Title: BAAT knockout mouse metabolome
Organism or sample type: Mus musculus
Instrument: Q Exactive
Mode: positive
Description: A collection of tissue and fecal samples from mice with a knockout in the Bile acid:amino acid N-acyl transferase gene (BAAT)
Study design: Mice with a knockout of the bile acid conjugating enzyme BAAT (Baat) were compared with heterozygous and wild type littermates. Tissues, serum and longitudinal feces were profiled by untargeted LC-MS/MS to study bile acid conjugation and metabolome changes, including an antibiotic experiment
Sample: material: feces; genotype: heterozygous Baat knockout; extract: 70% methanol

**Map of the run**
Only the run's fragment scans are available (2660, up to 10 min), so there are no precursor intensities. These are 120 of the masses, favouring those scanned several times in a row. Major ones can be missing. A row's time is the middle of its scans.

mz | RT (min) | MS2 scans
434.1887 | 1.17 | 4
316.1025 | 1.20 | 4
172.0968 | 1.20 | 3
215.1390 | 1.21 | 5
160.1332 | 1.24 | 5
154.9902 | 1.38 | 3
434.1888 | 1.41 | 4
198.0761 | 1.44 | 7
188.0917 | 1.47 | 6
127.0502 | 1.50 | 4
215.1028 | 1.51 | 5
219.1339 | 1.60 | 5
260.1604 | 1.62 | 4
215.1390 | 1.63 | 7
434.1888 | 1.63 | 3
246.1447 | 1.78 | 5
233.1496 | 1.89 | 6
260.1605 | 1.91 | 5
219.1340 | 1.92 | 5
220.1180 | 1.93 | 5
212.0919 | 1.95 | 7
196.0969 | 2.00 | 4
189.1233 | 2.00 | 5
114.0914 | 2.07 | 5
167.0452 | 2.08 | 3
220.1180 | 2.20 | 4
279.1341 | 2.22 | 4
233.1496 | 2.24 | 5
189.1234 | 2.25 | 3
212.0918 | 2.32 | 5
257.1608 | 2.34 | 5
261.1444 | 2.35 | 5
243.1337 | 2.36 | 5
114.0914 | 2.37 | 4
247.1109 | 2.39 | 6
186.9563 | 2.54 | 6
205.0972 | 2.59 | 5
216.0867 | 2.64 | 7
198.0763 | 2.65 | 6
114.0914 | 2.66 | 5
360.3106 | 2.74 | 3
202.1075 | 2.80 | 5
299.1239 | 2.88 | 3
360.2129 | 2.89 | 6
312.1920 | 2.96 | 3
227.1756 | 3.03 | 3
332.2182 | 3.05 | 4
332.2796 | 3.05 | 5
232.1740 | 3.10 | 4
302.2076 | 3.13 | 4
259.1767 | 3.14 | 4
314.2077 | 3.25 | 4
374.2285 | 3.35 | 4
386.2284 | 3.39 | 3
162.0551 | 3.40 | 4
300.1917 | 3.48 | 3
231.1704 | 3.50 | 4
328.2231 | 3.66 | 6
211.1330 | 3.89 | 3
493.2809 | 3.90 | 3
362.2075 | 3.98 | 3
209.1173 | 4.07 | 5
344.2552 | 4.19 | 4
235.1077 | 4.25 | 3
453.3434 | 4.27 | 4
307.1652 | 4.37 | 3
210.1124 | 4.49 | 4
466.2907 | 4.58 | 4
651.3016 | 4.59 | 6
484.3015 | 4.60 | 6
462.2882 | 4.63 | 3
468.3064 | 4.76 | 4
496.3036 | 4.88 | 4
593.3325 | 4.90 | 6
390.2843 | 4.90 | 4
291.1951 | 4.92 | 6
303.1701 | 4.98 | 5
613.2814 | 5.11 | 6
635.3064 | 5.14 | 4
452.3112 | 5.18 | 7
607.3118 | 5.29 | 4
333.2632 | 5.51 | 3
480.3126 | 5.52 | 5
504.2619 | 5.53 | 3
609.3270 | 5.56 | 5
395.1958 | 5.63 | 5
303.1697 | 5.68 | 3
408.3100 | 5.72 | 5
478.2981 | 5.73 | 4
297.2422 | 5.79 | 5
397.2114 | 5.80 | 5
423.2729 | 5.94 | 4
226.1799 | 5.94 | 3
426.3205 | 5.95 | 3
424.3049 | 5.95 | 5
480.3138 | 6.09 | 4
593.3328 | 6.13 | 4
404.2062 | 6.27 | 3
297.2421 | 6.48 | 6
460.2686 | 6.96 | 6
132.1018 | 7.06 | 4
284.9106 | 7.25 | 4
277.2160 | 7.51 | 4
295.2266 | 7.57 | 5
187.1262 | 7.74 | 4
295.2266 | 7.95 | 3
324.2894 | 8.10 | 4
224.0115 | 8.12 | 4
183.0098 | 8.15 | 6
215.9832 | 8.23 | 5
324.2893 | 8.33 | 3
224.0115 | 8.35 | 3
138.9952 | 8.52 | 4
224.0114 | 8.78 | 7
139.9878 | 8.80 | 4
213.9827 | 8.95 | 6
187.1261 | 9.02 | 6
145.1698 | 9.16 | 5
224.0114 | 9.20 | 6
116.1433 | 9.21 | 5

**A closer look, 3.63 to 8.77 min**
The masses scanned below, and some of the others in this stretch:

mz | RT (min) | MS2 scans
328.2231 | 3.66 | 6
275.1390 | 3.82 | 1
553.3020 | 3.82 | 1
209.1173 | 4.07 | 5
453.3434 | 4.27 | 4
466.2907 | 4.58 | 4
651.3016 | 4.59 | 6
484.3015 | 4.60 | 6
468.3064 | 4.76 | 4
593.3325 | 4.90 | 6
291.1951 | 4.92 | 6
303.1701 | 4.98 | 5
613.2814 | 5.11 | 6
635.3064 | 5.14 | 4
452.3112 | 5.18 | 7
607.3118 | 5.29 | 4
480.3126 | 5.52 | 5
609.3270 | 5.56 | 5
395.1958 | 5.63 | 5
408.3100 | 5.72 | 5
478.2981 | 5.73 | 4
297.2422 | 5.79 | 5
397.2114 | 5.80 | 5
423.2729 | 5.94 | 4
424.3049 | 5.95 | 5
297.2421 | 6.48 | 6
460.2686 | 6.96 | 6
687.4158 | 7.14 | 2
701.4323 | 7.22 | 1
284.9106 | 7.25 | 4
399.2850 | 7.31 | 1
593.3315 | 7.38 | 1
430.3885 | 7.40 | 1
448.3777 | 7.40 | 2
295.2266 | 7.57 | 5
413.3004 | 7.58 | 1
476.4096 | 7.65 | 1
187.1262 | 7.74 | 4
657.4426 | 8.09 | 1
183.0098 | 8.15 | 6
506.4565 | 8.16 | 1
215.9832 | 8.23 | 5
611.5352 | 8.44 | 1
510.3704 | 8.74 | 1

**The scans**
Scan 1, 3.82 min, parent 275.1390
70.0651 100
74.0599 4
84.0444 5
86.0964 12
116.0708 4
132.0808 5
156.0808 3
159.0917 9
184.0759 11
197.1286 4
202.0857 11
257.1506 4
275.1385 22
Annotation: C15H19N2O3+; most likely C15H18N2O3 as [M+H]+. No structure assigned. Likely class: Carboxylic acids and derivatives.
Fragment ions: 275.1385: C15H19N2O3+ precursor; 202.0857: C12H12NO2+ (C3H7NO lost); 184.0759: C12H10NO+ (C3H9NO2 lost); 159.0917: C10H11N2+ (C5H8O3 lost); 132.0808: C9H10N+ (C6H9NO3 lost); 116.0708: C5H10NO2+ (C10H9NO lost); 86.0964: C5H12N+ (C10H7NO3 lost); 84.0444: C4H6NO+ (C11H13NO2 lost); 74.0599: C3H8NO+; 70.0651: C4H8N+

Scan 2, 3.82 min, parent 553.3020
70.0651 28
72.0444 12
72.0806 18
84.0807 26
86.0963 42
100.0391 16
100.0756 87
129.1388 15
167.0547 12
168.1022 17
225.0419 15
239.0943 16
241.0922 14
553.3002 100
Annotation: Candidate ion formulas, none certain: C30H41N4O6+ 0.12. Fragments with one fitting formula: 168.1022 C9H14NO2+, 129.1388 C7H17N2+, 100.0756 C5H10NO+, 100.0391 C4H6NO2+, 86.0963 C5H12N+, 84.0807 C5H10N+, 72.0806 C4H10N+, 72.0444 C3H6NO+, 70.0651 C4H8N+. Commonly read as 86.0963 (leucine or isoleucine immonium), 84.0807 (lysine or pipecolate immonium), 70.0651 (proline immonium), though other structures fit.

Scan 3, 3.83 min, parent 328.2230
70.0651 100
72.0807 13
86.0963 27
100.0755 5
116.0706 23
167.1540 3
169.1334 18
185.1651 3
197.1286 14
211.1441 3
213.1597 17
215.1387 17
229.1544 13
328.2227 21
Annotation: C16H30N3O4+; most likely C16H29N3O4 as [M+H]+. No structure assigned. Likely class: Carboxylic acids and derivatives.
Chance of each structure for C16H29N3O4 [M+H]+: 14% Ile-Val-Pro, CCC(C)C(N)C(=O)NC(C(=O)N1CCCC1C(=O)O)C(C)C; 6% Leu-Val-Pro, CC(C)CC(N)C(=O)NC(C(=O)N1CCCC1C(=O)O)C(C)C; 6% Val-Ile-Pro, CCC(C)C(NC(=O)C(N)C(C)C)C(=O)N1CCCC1C(=O)O; 74% not listed
Fragment ions: 328.2227: C16H30N3O4+ precursor; 229.1544: C11H21N2O3+ (C5H9NO lost); 215.1387: C10H19N2O3+ (C6H11NO lost); 213.1597: C11H21N2O2+ (C5H9NO2 lost); 197.1286: C10H17N2O2+ (C6H13NO2 lost); 169.1334: C9H17N2O+ (C7H13NO3 lost); 116.0706: C5H10NO2+; 100.0755: C5H10NO+; 86.0963: C5H12N+; 72.0807: C4H10N+; 70.0651: C4H8N+

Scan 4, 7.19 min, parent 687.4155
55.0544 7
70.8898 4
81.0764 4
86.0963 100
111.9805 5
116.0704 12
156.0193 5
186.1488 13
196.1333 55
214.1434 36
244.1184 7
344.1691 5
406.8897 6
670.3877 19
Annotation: C33H59N4O11+; most likely C33H55N3O11 as [M+NH4]+. No structure assigned. Likely class: Peptidomimetics.
Chance of each structure for C33H55N3O11 [M+NH4]+: 20% CC(C)C1OC(=O)C(C(C)C)N(C)C(=O)C(C(C)C)OC(=O)C(C(C)C(=O)O)N(C)C(=O)C(C(C)C)OC(=O)C(C(C)C)N(C)C1=O (in silico); 3% CC(C)C1OC(=O)C(C(C)C)N(C)C(=O)C(C(C)C)OC(=O)C(C(C)C)N(C)C(=O)C(C(C)C(=O)O)OC(=O)C(C(C)C)N(C)C1=O (in silico); 77% not listed
Fragment ions: 244.1184: C11H18NO5+; 214.1434: C11H20NO3+; 196.1333: C11H18NO2+; 186.1488: C10H20NO2+; 116.0704: C5H10NO2+; 86.0963: C5H12N+; 55.0544: C4H7+

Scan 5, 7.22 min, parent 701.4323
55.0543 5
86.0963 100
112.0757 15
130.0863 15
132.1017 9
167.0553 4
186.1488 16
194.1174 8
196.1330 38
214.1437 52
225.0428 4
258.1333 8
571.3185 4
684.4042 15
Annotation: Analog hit: Enniatin B | CC(C)C1OC(=O)C(C(C)C)N(C)C(=O)C(C(C)C)OC(=O)C(C(C)C)N(C)C(=O)C(C(C)C)OC(=O)C(C(C)C)N(C)C1=O | [M+NH4]+ | delta +43.9898 | +CO2. 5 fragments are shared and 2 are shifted. So [M+NH4]+ of C34H57N3O11. Treat the relationship as a lead only.
Fragment ions: 684.4042: C34H58N3O11+ (NH3 lost); 258.1333: C12H20NO5+; 214.1437: C11H20NO3+; 196.1330: C11H18NO2+; 186.1488: C10H20NO2+; 130.0863: C6H12NO2+; 86.0963: C5H12N+; 55.0543: C4H7+

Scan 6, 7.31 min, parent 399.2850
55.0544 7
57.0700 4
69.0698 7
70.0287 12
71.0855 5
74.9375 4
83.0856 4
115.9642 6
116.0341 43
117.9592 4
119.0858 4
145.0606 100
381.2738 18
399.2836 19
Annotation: The ion is C21H39N2O5+. Likely class: Carboxylic acids and derivatives.
Fragment ions: 399.2836: C21H39N2O5+ precursor; 381.2738: C21H37N2O4+ (H2O lost); 145.0606: C5H9N2O3+; 116.0341: C4H6NO3+; 71.0855: C5H11+; 70.0287: C3H4NO+; 69.0698: C5H9+; 57.0700: C4H9+; 55.0544: C4H7+

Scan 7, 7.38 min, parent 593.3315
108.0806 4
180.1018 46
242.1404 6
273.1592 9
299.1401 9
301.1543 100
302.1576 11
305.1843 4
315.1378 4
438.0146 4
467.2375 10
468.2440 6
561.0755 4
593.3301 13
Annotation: C33H45N4O6+; most likely C33H44N4O6 as [M+H]+. No structure assigned. Likely class: Tetrapyrroles and derivatives.
Chance of each structure for C33H44N4O6 [M+H]+: 45% Urobilinogen, CCC1=C(C)C(Cc2[nH]c(Cc3[nH]c(CC4NC(=O)C(C)=C4CC)c(C)c3CCC(=O)O)c(CCC(=O)O)c2C)NC1=O; 55% not listed
Fragment ions: 593.3301: C33H45N4O6+ precursor; 315.1378: C22H19O2+; 301.1543: C17H21N2O3+; 273.1592: C16H21N2O2+; 180.1018: C10H14NO2+; 108.0806: C7H10N+

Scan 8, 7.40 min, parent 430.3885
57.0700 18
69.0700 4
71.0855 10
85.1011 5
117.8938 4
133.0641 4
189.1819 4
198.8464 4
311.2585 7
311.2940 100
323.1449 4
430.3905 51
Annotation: The ion is C25H52NO4+. Likely class: Fatty Acyls.
Chance of each structure for C25H52NO4 [M]+: 36% bis(2-hydroxyethyl)-methyl-(2-octadecanoyloxyethyl)azanium, CCCCCCCCCCCCCCCCCC(=O)OCC[N+](C)(CCO)CCO; 64% not listed
Fragment ions: 430.3905: C25H52NO4+ precursor; 311.2940: C20H39O2+ (C5H13NO2 lost); 85.1011: C6H13+; 71.0855: C5H11+; 69.0700: C5H9+; 57.0700: C4H9+

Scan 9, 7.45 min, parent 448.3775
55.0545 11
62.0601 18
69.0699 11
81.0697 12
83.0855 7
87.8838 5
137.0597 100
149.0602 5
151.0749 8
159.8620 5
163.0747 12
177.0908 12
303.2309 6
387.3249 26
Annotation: Ion C28H50NO3+; neutral C28H49NO3, RDBE 5; structure open.
Fragment ions: 387.3249: C26H43O2+ (C2H7NO lost); 303.2309: C20H31O2+ (C8H19NO lost); 177.0908: C11H13O2+; 163.0747: C10H11O2+; 151.0749: C9H11O2+; 149.0602: C9H9O2+; 137.0597: C8H9O2+; 83.0855: C6H11+; 81.0697: C6H9+; 69.0699: C5H9+; 62.0601: C2H8NO+; 55.0545: C4H7+

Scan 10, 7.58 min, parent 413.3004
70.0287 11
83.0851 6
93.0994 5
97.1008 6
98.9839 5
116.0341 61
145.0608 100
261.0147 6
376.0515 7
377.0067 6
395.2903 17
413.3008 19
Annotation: The ion is C22H41N2O5+. Likely class: Carboxylic acids and derivatives.
Fragment ions: 413.3008: C22H41N2O5+ precursor; 395.2903: C22H39N2O4+ (H2O lost); 145.0608: C5H9N2O3+; 116.0341: C4H6NO3+; 97.1008: C7H13+; 83.0851: C6H11+; 70.0287: C3H4NO+

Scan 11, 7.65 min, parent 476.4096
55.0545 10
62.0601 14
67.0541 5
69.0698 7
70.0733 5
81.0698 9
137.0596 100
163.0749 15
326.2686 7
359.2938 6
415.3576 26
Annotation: Best ion formula, uncertain: C30H54NO3+.
Fragment ions: 415.3576: C28H47O2+ (C2H7NO lost); 359.2938: C24H39O2+ (C6H15NO lost); 326.2686: C19H36NO3+ (C11H18 lost); 163.0749: C10H11O2+; 137.0596: C8H9O2+; 81.0698: C6H9+; 69.0698: C5H9+; 67.0541: C5H7+; 62.0601: C2H8NO+; 55.0545: C4H7+

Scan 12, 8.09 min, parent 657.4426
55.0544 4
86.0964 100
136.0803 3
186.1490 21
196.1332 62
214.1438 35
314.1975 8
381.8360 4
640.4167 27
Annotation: Level 2: Enniatin B | C33H57N3O9 | [M+NH4]+ | CC(C)C1OC(=O)C(C(C)C)N(C)C(=O)C(C(C)C)OC(=O)C(C(C)C)N(C)C(=O)C(C(C)C)OC(=O)C(C(C)C)N(C)C1=O. Class: Peptidomimetics.
Fragment ions: 640.4167: C33H58N3O9+ (NH3 lost); 214.1438: C11H20NO3+; 196.1332: C11H18NO2+; 186.1490: C10H20NO2+; 86.0964: C5H12N+; 55.0544: C4H7+

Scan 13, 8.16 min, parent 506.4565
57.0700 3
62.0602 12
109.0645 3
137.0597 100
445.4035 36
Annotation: Formula only (level 4): ion C32H60NO3+; adduct uncertain.
Fragment ions: 445.4035: C30H53O2+ (C2H7NO lost); 137.0597: C8H9O2+; 62.0602: C2H8NO+

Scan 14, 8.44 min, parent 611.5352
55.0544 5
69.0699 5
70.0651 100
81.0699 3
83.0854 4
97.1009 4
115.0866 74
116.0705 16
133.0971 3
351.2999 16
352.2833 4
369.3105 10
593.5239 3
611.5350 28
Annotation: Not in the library, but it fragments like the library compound (CCCCCCCCCCCCCCC(=O)OC(CCCCCCC)CCCCCCC(=O)NC(CCCN)C(=O)O) offset by +14.0157 = +CH2. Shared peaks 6, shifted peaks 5. Formula C36H70N2O5, [M+H]+. The link is tentative.
Fragment ions: 611.5350: C36H71N2O5+ precursor; 369.3105: C21H41N2O3+; 352.2833: C21H38NO3+; 351.2999: C21H39N2O2+; 133.0971: C5H13N2O2+; 116.0705: C5H10NO2+; 115.0866: C5H11N2O+; 70.0651: C4H8N+

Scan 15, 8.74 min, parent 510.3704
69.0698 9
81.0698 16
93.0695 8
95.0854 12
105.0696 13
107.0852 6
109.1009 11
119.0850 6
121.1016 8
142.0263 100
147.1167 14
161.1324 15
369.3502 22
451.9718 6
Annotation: [M+H]+ of C29H52NO4P; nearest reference O(CCN)P(=O)(O)OC1CCC2(C)C(=CCC3C2CCC2(C)C(C(C)CCCC(C)C)CCC32)C1, or a close isomer.
Fragment ions: 369.3502: C27H45+ (C2H8NO4P lost); 161.1324: C12H17+; 147.1167: C11H15+; 142.0263: C2H9NO4P+; 121.1016: C9H13+; 119.0850: C9H11+; 109.1009: C8H13+; 107.0852: C8H11+; 105.0696: C8H9+; 95.0854: C7H11+; 93.0695: C7H9+; 81.0698: C6H9+; 69.0698: C5H9+

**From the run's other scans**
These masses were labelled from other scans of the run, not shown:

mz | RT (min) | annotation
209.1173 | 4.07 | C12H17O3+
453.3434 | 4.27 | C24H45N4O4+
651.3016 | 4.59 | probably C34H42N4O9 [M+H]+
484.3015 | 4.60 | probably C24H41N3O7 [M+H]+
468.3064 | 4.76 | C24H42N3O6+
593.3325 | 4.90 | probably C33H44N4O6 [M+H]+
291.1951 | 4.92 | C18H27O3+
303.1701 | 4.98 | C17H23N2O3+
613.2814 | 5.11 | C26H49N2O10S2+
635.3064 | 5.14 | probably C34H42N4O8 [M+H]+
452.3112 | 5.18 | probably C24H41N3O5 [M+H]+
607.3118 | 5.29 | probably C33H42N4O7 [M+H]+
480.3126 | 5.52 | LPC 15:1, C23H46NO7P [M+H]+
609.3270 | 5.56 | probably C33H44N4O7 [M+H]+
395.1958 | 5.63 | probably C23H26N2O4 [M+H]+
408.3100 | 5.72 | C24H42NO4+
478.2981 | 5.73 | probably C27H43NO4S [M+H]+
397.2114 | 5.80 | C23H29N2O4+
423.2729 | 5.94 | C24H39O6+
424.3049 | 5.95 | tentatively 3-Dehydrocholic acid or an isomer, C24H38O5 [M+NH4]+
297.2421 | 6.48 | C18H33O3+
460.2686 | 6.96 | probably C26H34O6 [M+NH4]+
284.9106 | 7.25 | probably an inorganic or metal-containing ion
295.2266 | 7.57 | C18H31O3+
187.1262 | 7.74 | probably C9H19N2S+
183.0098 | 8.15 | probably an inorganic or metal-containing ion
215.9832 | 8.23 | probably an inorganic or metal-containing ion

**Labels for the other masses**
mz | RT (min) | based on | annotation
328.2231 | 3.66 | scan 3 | probably C16H29N3O4 [M+H]+
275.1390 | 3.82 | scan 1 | probably C15H18N2O3 [M+H]+
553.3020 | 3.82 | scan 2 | unknown
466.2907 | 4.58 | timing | probably [M+H-H2O]+ of the molecule that gives 484.3015 (C24H41N3O7)
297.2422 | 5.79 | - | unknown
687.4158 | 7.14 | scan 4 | probably C33H55N3O11 [M+NH4]+
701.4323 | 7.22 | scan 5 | probably C34H57N3O11 [M+NH4]+
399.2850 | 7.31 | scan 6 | C21H39N2O5+
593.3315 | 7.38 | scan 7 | probably C33H44N4O6 [M+H]+
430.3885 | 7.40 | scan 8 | C25H52NO4+
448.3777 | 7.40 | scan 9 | C28H50NO3+
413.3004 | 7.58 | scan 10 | C22H41N2O5+
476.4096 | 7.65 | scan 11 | tentatively C30H54NO3+
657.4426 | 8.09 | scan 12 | putatively Enniatin B, C33H57N3O9 [M+NH4]+
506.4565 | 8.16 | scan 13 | C32H60NO3+
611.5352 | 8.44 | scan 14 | probably C36H70N2O5 [M+H]+
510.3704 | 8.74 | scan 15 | tentatively CC(C)CCCC(C)C1CCC2C3CC=C4CC(OP(=O)(O)OCCN)CCC4(C)C3CCC12C or an isomer, C29H52NO4P [M+H]+

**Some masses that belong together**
- At 4.60 min, 2 masses probably come from one molecule, C24H41N3O7: 484.3015 [M+H]+ and 466.2907 [M+H-H2O]+.